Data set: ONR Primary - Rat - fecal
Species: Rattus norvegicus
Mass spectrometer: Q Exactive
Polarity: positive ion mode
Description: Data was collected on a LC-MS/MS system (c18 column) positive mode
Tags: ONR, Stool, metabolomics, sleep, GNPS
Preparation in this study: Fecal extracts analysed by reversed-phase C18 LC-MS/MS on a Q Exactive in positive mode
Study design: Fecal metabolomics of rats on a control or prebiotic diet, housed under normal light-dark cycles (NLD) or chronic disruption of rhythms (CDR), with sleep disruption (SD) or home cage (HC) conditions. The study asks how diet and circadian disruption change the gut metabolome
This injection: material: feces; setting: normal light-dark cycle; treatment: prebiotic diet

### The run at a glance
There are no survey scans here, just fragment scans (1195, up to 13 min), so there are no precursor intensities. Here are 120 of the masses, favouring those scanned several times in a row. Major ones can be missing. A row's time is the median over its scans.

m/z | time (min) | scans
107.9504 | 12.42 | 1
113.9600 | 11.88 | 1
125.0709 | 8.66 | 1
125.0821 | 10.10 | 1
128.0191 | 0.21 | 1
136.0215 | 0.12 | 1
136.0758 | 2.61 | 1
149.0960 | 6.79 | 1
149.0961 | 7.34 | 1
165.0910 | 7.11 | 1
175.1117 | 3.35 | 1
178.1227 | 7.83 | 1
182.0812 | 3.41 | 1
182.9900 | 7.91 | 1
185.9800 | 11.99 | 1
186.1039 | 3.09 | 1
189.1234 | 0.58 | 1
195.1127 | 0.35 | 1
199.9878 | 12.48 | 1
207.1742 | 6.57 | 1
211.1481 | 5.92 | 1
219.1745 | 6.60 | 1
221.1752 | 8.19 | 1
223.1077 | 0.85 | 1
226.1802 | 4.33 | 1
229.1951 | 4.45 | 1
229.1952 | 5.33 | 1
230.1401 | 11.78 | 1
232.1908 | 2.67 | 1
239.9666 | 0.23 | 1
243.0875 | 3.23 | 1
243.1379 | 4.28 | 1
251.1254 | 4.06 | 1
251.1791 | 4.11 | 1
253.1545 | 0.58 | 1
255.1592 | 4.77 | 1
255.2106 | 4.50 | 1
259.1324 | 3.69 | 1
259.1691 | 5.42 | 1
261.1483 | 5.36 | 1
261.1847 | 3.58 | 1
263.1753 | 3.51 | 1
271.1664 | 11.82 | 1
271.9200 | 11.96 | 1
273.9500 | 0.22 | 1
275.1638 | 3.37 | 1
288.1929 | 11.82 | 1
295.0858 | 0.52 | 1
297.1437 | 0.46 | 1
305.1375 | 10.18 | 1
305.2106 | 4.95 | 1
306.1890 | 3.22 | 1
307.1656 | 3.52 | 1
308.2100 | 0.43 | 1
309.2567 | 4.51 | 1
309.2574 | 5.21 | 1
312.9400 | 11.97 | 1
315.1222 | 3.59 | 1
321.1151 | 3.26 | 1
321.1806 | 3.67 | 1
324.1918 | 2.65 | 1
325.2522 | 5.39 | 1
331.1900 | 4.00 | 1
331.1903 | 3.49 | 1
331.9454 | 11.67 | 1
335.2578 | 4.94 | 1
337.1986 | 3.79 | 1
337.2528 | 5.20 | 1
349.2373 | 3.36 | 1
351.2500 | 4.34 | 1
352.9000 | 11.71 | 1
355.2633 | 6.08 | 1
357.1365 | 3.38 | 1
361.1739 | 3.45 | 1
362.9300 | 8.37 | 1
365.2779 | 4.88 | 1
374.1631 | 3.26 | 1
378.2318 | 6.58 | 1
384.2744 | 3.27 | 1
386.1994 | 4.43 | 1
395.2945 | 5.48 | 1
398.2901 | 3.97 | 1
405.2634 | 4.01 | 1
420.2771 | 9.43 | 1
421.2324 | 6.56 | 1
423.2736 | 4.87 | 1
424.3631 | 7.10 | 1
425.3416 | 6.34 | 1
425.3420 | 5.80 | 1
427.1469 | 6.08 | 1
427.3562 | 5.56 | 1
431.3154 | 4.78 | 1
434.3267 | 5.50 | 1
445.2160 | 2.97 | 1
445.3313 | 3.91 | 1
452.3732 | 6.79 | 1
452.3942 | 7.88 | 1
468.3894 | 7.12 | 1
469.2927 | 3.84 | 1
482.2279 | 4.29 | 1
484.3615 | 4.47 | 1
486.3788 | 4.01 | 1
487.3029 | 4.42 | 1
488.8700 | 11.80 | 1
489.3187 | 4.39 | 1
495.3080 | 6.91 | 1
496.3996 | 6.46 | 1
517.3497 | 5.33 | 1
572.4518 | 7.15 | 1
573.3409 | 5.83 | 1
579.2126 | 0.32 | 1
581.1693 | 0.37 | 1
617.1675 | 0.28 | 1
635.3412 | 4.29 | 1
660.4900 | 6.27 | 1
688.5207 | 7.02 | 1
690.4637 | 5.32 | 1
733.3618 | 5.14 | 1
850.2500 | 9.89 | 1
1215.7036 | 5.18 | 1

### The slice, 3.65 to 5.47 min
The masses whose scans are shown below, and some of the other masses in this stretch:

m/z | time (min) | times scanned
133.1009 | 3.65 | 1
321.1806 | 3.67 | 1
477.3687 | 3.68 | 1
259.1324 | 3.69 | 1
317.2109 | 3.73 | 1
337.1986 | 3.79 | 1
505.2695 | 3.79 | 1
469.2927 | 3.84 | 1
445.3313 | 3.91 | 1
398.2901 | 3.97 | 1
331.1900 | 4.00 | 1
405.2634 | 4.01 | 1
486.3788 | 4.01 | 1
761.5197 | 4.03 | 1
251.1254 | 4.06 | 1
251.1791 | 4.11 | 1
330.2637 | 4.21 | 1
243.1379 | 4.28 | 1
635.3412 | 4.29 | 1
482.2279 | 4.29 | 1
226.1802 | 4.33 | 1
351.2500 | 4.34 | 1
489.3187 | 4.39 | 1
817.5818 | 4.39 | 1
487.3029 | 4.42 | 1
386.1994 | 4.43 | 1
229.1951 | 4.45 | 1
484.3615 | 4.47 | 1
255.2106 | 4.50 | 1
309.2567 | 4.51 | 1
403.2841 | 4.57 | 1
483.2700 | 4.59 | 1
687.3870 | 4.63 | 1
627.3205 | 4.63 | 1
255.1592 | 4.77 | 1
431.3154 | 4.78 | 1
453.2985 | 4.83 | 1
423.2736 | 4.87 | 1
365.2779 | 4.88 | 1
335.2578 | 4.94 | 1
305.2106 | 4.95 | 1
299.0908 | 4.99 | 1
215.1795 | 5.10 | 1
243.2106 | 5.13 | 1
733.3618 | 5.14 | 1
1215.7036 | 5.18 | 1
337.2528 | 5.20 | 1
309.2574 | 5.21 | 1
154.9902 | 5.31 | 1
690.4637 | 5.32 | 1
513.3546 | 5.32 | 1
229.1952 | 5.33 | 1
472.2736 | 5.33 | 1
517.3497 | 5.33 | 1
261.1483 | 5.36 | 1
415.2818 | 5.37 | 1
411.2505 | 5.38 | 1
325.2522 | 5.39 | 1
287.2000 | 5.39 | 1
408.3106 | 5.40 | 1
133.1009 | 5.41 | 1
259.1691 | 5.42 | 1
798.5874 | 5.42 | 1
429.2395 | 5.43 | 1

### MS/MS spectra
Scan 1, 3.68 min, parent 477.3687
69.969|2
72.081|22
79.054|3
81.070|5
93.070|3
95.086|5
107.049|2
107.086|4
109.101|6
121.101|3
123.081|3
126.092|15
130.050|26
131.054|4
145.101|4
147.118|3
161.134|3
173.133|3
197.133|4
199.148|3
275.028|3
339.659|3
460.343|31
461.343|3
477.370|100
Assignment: C28H49N2O4+; most likely C28H48N2O4 as [M+H]+. No structure assigned. Class: Steroids and steroid derivatives.
Structure candidates for C28H48N2O4 [M+H]+, most likely first:
  0.11 CC(CCC(=O)NCCCCN)C1CCC2C3C(=O)C(O)C4CC(O)CCC4(C)C3CCC12C (in silico)
  0.03 CC(CCC(=O)NCCCCN)C1CCC2C3C(=O)CC4CC(O)CCC4(C)C3CC(O)C12C (in silico)
  0.86 other
Peak formulas, by exact mass:
  72.081: C4H10N+
  79.054: C6H7+
  81.070: C6H9+
  93.070: C7H9+
  95.086: C7H11+
  107.049: C7H7O+
  107.086: C8H11+
  109.101: C8H13+
  121.101: C9H13+
  123.081: C8H11O+
  126.092: C7H12NO+
  130.050: C5H8NO3+
  145.101: C11H13+
  147.118: C11H15+
  161.134: C12H17+
  173.133: C13H17+
  197.133: C15H17+
  199.148: C15H19+
  460.343: C28H46NO4+ (loss of NH3)
  477.370: C28H49N2O4+ precursor

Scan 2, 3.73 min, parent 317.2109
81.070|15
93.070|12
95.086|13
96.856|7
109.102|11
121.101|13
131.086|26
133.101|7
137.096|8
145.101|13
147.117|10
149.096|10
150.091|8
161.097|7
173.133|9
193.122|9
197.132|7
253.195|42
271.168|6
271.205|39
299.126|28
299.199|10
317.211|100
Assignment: C20H29O3+; most likely C20H28O3 as [M+H]+. No structure assigned.
Structure candidates for C20H28O3 [M+H]+, most likely first:
  0.15 12-hydroxy-kaura-9(11),16-dien-18-oic acid, C=C1CC23CCC4C(C)(C(=O)O)CCCC4(C)C2=CC(O)C1C3
  0.10 C=C1C(=O)C23CCC4C(C)(C(=O)O)CCCC4(C)C2CCC1C3
  0.10 C=CC1(C)CC2CCC3C(C)(C(=O)O)CCCC3(C)C2=CC1=O
  0.08 C=C1C(=O)C23CCC1CC2C1(C)CCCC(C)(C(=O)O)C1CC3
  0.57 other
Peak formulas, by exact mass:
  81.070: C6H9+
  93.070: C7H9+
  95.086: C7H11+
  109.102: C8H13+
  121.101: C9H13+
  131.086: C10H11+
  133.101: C10H13+
  137.096: C9H13O+
  145.101: C11H13+
  147.117: C11H15+
  149.096: C10H13O+
  161.097: C11H13O+
  173.133: C13H17+
  193.122: C12H17O2+
  197.132: C15H17+
  253.195: C19H25+ (loss of CH2O2 + H2O)
  271.168: C18H23O2+ (loss of C2H6O)
  271.205: C19H27O+ (loss of CH2O2)
  317.211: C20H29O3+ precursor

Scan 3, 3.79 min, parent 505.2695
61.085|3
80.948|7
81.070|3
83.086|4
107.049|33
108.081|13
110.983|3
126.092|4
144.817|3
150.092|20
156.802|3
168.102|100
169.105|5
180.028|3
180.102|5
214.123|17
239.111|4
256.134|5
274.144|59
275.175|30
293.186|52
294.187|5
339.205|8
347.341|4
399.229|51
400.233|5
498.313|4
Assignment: Best ion formula, uncertain: C30H37N2O5+.
Peak formulas, by exact mass:
  107.049: C7H7O+
  108.081: C7H10N+
  126.092: C7H12NO+
  150.092: C9H12NO+
  168.102: C9H14NO2+
  180.102: C10H14NO2+
  214.123: C14H16NO+
  256.134: C16H18NO2+
  274.144: C16H20NO3+
  275.175: C16H23N2O2+
  293.186: C16H25N2O3+
  399.229: C23H31N2O4+

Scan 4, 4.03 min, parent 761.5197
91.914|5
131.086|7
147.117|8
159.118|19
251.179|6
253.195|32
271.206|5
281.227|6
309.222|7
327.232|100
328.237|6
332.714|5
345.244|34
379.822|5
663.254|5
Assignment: Best ion formula, uncertain: C44H73O10+.
Peak formulas, by exact mass:
  131.086: C10H11+
  147.117: C11H15+
  159.118: C12H15+
  251.179: C19H23+
  253.195: C19H25+
  271.206: C19H27O+
  281.227: C21H29+
  309.222: C22H29O+
  327.232: C22H31O2+

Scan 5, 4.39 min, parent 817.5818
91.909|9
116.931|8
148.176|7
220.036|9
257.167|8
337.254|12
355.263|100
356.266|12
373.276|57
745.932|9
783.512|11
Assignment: Likely cholic acid, CC(CCC(=O)O)C1CCC2C3C(O)CC4CC(O)CCC4(C)C3CC(O)C12C or a close isomer (C24H40O5, [2M+H]+). Another ion of the same compound would help confirm this.
Peak formulas, by exact mass:
  337.254: C24H33O+
  355.263: C24H35O2+

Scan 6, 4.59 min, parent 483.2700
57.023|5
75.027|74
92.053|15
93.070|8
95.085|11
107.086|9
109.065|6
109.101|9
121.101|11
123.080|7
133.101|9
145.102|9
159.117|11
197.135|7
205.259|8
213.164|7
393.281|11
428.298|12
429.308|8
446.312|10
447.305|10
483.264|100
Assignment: Low-mass fragments fit 159.117 C12H15+, 145.102 C11H13+, 133.101 C10H13+, 123.080 C8H11O+, 121.101 C9H13+, 109.101 C8H13+, 109.065 C7H9O+, 107.086 C8H11+, 95.085 C7H11+, 93.070 C7H9+. No formula scored well. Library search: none.

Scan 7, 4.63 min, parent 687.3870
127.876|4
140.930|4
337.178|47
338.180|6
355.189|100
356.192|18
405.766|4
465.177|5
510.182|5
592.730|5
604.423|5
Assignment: Best ion formula, uncertain: C40H56NaO8+. A better scan would help confirm this.
Peak formulas, by exact mass:
  337.178: C20H26NaO3+
  355.189: C20H28NaO4+

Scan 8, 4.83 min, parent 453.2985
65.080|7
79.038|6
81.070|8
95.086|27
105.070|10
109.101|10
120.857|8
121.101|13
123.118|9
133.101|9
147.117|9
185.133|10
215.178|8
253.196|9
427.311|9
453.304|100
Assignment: Low-mass fragments fit 147.117 C11H15+, 133.101 C10H13+, 121.101 C9H13+, 109.101 C8H13+, 105.070 C8H9+, 95.086 C7H11+, 81.070 C6H9+, 79.038 C2H7O3+. Tentative formulas, best first: C29H41O4+ 0.23. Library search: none.

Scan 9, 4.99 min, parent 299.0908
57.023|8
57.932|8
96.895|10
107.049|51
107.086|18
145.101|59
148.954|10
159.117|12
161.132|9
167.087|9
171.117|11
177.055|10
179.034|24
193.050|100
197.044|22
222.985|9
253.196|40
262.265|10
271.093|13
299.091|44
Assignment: Best ion formula, uncertain: C17H15O5+.
Peak formulas, by exact mass:
  107.049: C7H7O+
  177.055: C10H9O3+
  179.034: C9H7O4+
  193.050: C10H9O4+
  197.044: C9H9O5+
  299.091: C17H15O5+ precursor

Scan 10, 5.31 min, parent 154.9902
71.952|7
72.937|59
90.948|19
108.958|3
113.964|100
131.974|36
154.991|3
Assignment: Reads as inorganic or metal-containing ion.

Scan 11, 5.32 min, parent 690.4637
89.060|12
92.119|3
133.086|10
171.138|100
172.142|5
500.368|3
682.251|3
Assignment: [M+NH4]+ of C32H64O14, probably CCCCCCCC(=O)OCCOCCOCCOCCOCCOCCOCCOCCOCCOCCOCCOCCO.
Structure candidates for C32H64O14 [M+NH4]+, most likely first:
  0.76 CCCCCCCC(=O)OCCOCCOCCOCCOCCOCCOCCOCCOCCOCCOCCOCCO
  0.24 other
Peak formulas, by exact mass:
  89.060: C4H9O2+ (*CCOCCO)
  133.086: C6H13O3+ (*CCOCCOCCO)
  171.138: C10H19O2+ (*CCOC(=O)CCCCCCC)

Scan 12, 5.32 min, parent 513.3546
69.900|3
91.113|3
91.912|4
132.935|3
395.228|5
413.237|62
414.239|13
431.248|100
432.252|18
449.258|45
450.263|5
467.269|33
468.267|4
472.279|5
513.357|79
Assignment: Best ion formula, uncertain: C30H50NaO5+. A better scan would help confirm this. Some main peaks are unassigned, so the spectrum may be mixed.

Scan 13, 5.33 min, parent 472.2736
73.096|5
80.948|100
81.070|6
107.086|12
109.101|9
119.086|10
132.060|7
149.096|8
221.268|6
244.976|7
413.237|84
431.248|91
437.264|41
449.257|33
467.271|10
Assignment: Low-mass fragments fit 119.086 C9H11+, 109.101 C8H13+, 107.086 C8H11+, 81.070 C6H9+. No formula scored well. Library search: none.

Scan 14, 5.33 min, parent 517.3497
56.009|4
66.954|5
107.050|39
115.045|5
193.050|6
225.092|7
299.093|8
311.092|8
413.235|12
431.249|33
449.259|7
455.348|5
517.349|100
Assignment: Best ion formula, uncertain: C29H50NaO6+. A better scan would help confirm this.

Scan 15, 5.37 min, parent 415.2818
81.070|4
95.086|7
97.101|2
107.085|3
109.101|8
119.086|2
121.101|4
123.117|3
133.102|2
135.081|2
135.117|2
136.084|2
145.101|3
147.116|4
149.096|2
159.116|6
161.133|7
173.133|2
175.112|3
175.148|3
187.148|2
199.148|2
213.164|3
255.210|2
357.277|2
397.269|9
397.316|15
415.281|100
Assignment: Ion formula C24H40NaO4+; adduct and structure open.
Peak formulas, by exact mass:
  81.070: C6H9+
  95.086: C7H11+
  97.101: C7H13+
  107.085: C8H11+
  109.101: C8H13+
  119.086: C9H11+
  121.101: C9H13+
  123.117: C9H15+
  133.102: C10H13+
  135.081: C9H11O+
  135.117: C10H15+
  145.101: C11H13+
  147.116: C11H15+
  149.096: C10H13O+
  159.116: C12H15+
  161.133: C12H17+
  173.133: C13H17+
  175.112: C12H15O+
  175.148: C13H19+
  187.148: C14H19+
  199.148: C15H19+
  213.164: C16H21+
  357.277: C22H38NaO2+ (loss of C2H2O2)
  415.281: C24H40NaO4+ precursor

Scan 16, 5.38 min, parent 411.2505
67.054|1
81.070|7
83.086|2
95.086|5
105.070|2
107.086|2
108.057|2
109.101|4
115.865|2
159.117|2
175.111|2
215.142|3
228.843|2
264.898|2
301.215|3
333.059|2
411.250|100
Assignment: Best ion formula, uncertain: C24H36NaO4+.
Peak formulas, by exact mass:
  67.054: C5H7+
  81.070: C6H9+
  83.086: C6H11+
  95.086: C7H11+
  105.070: C8H9+
  107.086: C8H11+
  108.057: C7H8O+•
  109.101: C8H13+
  159.117: C12H15+
  175.111: C12H15O+
  301.215: C18H30NaO2+
  411.250: C24H36NaO4+ precursor

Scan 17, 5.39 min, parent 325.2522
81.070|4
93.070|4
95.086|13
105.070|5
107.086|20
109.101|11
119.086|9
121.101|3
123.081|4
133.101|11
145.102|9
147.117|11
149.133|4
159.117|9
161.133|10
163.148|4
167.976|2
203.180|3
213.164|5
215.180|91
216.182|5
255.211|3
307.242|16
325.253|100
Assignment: Ion formula C23H33O+; adduct and structure open.
Peak formulas, by exact mass:
  93.070: C7H9+
  95.086: C7H11+
  105.070: C8H9+
  107.086: C8H11+
  109.101: C8H13+
  119.086: C9H11+
  133.101: C10H13+
  145.102: C11H13+
  147.117: C11H15+
  149.133: C11H17+
  159.117: C12H15+
  161.133: C12H17+
  163.148: C12H19+
  213.164: C16H21+
  215.180: C16H23+
  307.242: C23H31+ (loss of H2O)
  325.253: C23H33O+ precursor

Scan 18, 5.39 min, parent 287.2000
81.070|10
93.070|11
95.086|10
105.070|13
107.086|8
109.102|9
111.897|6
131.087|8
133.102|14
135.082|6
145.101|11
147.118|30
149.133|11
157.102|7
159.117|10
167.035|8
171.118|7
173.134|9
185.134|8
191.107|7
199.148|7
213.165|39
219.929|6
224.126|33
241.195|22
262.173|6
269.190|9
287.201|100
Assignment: Ion formula C19H27O2+; adduct and structure open.
Peak formulas, by exact mass:
  81.070: C6H9+
  93.070: C7H9+
  95.086: C7H11+
  105.070: C8H9+
  107.086: C8H11+
  109.102: C8H13+
  131.087: C10H11+
  133.102: C10H13+
  135.082: C9H11O+
  145.101: C11H13+
  147.118: C11H15+
  149.133: C11H17+
  157.102: C12H13+
  159.117: C12H15+
  171.118: C13H15+
  185.134: C14H17+
  191.107: C12H15O2+ (loss of C7H12)
  199.148: C15H19+ (loss of C4H8O2)
  213.165: C16H21+ (loss of C3H6O2)
  241.195: C18H25+ (loss of CH2O2)
  269.190: C19H25O+ (loss of H2O)
  287.201: C19H27O2+ precursor

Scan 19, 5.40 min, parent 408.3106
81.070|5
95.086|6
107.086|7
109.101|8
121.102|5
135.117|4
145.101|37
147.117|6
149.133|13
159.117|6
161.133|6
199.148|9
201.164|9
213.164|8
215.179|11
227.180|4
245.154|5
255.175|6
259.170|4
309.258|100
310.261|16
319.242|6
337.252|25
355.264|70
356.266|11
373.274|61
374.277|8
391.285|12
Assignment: Formula C24H38O4, ion [M+NH4]+. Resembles 12-Ketolithocholic acid (C1CC2(C)C(CCC3C2CC(=O)C2(C)C(C(C)CCC(=O)O)CCC32)CC1O) but not peak for peak; possibly an isomer.
Peak formulas, by exact mass:
  81.070: C6H9+
  95.086: C7H11+
  107.086: C8H11+
  109.101: C8H13+
  121.102: C9H13+
  135.117: C10H15+
  145.101: C11H13+
  147.117: C11H15+
  149.133: C11H17+
  159.117: C12H15+
  161.133: C12H17+
  199.148: C15H19+
  201.164: C15H21+
  213.164: C16H21+
  215.179: C16H23+
  309.258: C23H33+
  337.252: C24H33O+
  355.264: C24H35O2+ (loss of 2 H2O + NH3)
  373.274: C24H37O3+ (loss of H2O + NH3)
  391.285: C24H39O4+ (loss of NH3)

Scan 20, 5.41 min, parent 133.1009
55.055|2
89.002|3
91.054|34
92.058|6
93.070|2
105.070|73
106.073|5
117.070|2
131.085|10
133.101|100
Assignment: Ion formula C10H13+; adduct and structure open.
Peak formulas, by exact mass:
  91.054: C7H7+ (loss of C3H6)
  105.070: C8H9+ (loss of C2H4)
  133.101: C10H13+ precursor

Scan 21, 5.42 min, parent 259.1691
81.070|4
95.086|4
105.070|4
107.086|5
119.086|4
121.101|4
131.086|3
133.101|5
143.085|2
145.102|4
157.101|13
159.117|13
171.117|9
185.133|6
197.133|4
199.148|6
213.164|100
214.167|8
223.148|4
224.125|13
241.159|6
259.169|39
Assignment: Ion formula C17H23O2+; adduct and structure open.
Structure candidates for C17H22O2 [M+H]+, most likely first:
  0.10 C=C1CCC2C(OC(=O)C23CC3C)C2C(=C)CCC12
  0.90 other
Peak formulas, by exact mass:
  107.086: C8H11+
  133.101: C10H13+
  145.102: C11H13+
  157.101: C12H13+
  159.117: C12H15+
  171.117: C13H15+ (loss of C4H8O2)
  185.133: C14H17+ (loss of C3H6O2)
  199.148: C15H19+ (loss of C2H4O2)
  213.164: C16H21+ (loss of CH2O2)
  223.148: C17H19+ (loss of 2 H2O)
  241.159: C17H21O+ (loss of H2O)
  259.169: C17H23O2+ precursor

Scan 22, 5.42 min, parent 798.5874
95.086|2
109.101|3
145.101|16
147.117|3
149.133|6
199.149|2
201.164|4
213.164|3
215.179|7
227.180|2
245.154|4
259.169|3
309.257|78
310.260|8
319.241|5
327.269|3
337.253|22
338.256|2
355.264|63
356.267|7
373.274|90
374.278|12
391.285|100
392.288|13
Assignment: Appears at about the same time as scan 19, and the two masses fit one molecule, C24H38O4, as [M+NH4]+ there and [2M+NH4]+ here. Likely 12-Ketolithocholic acid, CC(CCC(=O)O)C1CCC2C3CCC4CC(O)CCC4(C)C3CC(=O)C12C or a close isomer (C24H38O4, [2M+NH4]+). Another ion of the same compound would help confirm this.
Peak formulas, by exact mass:
  145.101: C11H13+
  149.133: C11H17+
  201.164: C15H21+
  215.179: C16H23+
  245.154: C16H21O2+
  309.257: C23H33+
  337.253: C24H33O+
  355.264: C24H35O2+
  373.274: C24H37O3+
  391.285: C24H39O4+

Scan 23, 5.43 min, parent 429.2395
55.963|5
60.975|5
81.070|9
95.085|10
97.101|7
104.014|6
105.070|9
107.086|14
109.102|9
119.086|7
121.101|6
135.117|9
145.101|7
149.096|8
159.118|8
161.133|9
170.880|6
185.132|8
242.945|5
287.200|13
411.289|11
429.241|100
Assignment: Elutes with scan 19, and together they fit one molecule, C24H38O4, as [M+NH4]+ there and [M+K]+ here. Tentatively 12-Ketolithocholic acid, CC(CCC(=O)O)C1CCC2C3CCC4CC(O)CCC4(C)C3CC(=O)C12C or a related isomer (C24H38O4, [M+K]+). Another ion of the same compound would help confirm this.
Peak formulas, by exact mass:
  81.070: C6H9+
  95.085: C7H11+
  97.101: C7H13+
  105.070: C8H9+
  107.086: C8H11+
  109.102: C8H13+
  119.086: C9H11+
  121.101: C9H13+
  135.117: C10H15+
  145.101: C11H13+
  149.096: C10H13O+
  159.118: C12H15+
  161.133: C12H17+
  287.200: C19H27O2+
  429.241: C24H38KO4+ precursor

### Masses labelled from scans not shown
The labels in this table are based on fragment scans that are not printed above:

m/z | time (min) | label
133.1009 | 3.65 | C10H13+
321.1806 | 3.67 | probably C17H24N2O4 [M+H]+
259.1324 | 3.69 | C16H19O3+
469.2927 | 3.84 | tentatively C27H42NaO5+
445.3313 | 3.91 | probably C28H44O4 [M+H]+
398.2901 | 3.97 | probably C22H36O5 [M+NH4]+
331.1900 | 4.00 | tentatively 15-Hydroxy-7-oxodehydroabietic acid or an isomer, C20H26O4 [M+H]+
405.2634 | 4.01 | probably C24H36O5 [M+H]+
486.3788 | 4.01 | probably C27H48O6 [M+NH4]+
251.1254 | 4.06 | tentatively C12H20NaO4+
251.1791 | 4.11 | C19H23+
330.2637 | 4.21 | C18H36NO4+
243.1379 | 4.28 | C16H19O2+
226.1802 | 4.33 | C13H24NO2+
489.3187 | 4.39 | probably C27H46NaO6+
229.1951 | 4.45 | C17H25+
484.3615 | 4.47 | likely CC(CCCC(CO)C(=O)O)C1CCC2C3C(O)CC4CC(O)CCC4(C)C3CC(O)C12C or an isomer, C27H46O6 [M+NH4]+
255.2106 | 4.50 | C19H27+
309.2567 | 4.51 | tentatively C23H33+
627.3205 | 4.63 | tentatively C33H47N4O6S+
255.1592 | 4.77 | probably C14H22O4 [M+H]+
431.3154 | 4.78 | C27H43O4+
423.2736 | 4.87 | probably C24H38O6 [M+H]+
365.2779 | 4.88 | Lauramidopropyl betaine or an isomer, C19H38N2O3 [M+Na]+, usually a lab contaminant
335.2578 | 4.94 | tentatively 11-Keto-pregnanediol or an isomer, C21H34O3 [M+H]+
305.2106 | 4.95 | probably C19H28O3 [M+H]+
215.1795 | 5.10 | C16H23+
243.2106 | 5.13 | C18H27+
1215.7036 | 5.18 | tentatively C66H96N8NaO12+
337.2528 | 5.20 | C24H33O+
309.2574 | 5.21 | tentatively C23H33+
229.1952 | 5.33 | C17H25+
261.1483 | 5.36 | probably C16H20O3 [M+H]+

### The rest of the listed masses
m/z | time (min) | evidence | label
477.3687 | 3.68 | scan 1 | probably C28H48N2O4 [M+H]+
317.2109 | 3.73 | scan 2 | probably C20H28O3 [M+H]+
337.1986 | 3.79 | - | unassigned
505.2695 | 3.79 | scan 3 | tentatively C30H37N2O5+
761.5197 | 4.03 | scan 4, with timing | probably [2M+H]+ of the molecule that gives 398.2901 (C22H36O5)
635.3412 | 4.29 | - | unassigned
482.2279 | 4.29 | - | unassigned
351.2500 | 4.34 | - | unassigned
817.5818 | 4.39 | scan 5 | likely cholic acid or an isomer, C24H40O5 [2M+H]+
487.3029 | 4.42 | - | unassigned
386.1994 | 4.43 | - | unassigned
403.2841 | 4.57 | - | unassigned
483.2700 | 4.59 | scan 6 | unassigned
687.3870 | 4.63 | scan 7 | tentatively C40H56NaO8+
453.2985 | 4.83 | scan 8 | unassigned
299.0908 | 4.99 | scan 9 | tentatively C17H15O5+
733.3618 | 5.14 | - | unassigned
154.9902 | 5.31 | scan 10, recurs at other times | probably an inorganic or metal-containing ion (perhaps background, or a peak's tail)
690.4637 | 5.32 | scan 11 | likely CCCCCCCC(=O)OCCOCCOCCOCCOCCOCCOCCOCCOCCOCCOCCOCCO, C32H64O14 [M+NH4]+, usually a lab contaminant
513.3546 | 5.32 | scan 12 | tentatively C30H50NaO5+ (the spectrum may be mixed)
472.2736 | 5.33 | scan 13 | unassigned
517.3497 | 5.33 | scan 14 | tentatively C29H50NaO6+
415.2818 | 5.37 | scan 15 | C24H40NaO4+
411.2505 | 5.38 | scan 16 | tentatively C24H36NaO4+
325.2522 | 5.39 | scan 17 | C23H33O+
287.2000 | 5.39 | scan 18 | C19H27O2+
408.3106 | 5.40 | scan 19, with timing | probably [M+NH4]+ of the molecule that gives 798.5874 (likely 12-Ketolithocholic acid or an isomer)
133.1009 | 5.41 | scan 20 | C10H13+
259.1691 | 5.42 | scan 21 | C17H23O2+
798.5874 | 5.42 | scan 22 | likely 12-Ketolithocholic acid or an isomer, C24H38O4 [2M+NH4]+
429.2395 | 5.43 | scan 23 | tentatively 12-Ketolithocholic acid or an isomer, C24H38O4 [M+K]+

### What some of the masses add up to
- At 3.97 min, 2 masses probably come from one molecule, C22H36O5: 398.2901 [M+NH4]+ and 761.5197 [2M+H]+.
- At 5.42 min, 2 masses probably come from one molecule, likely 12-Ketolithocholic acid or an isomer (C24H38O4): 798.5874 [2M+NH4]+ and 408.3106 [M+NH4]+.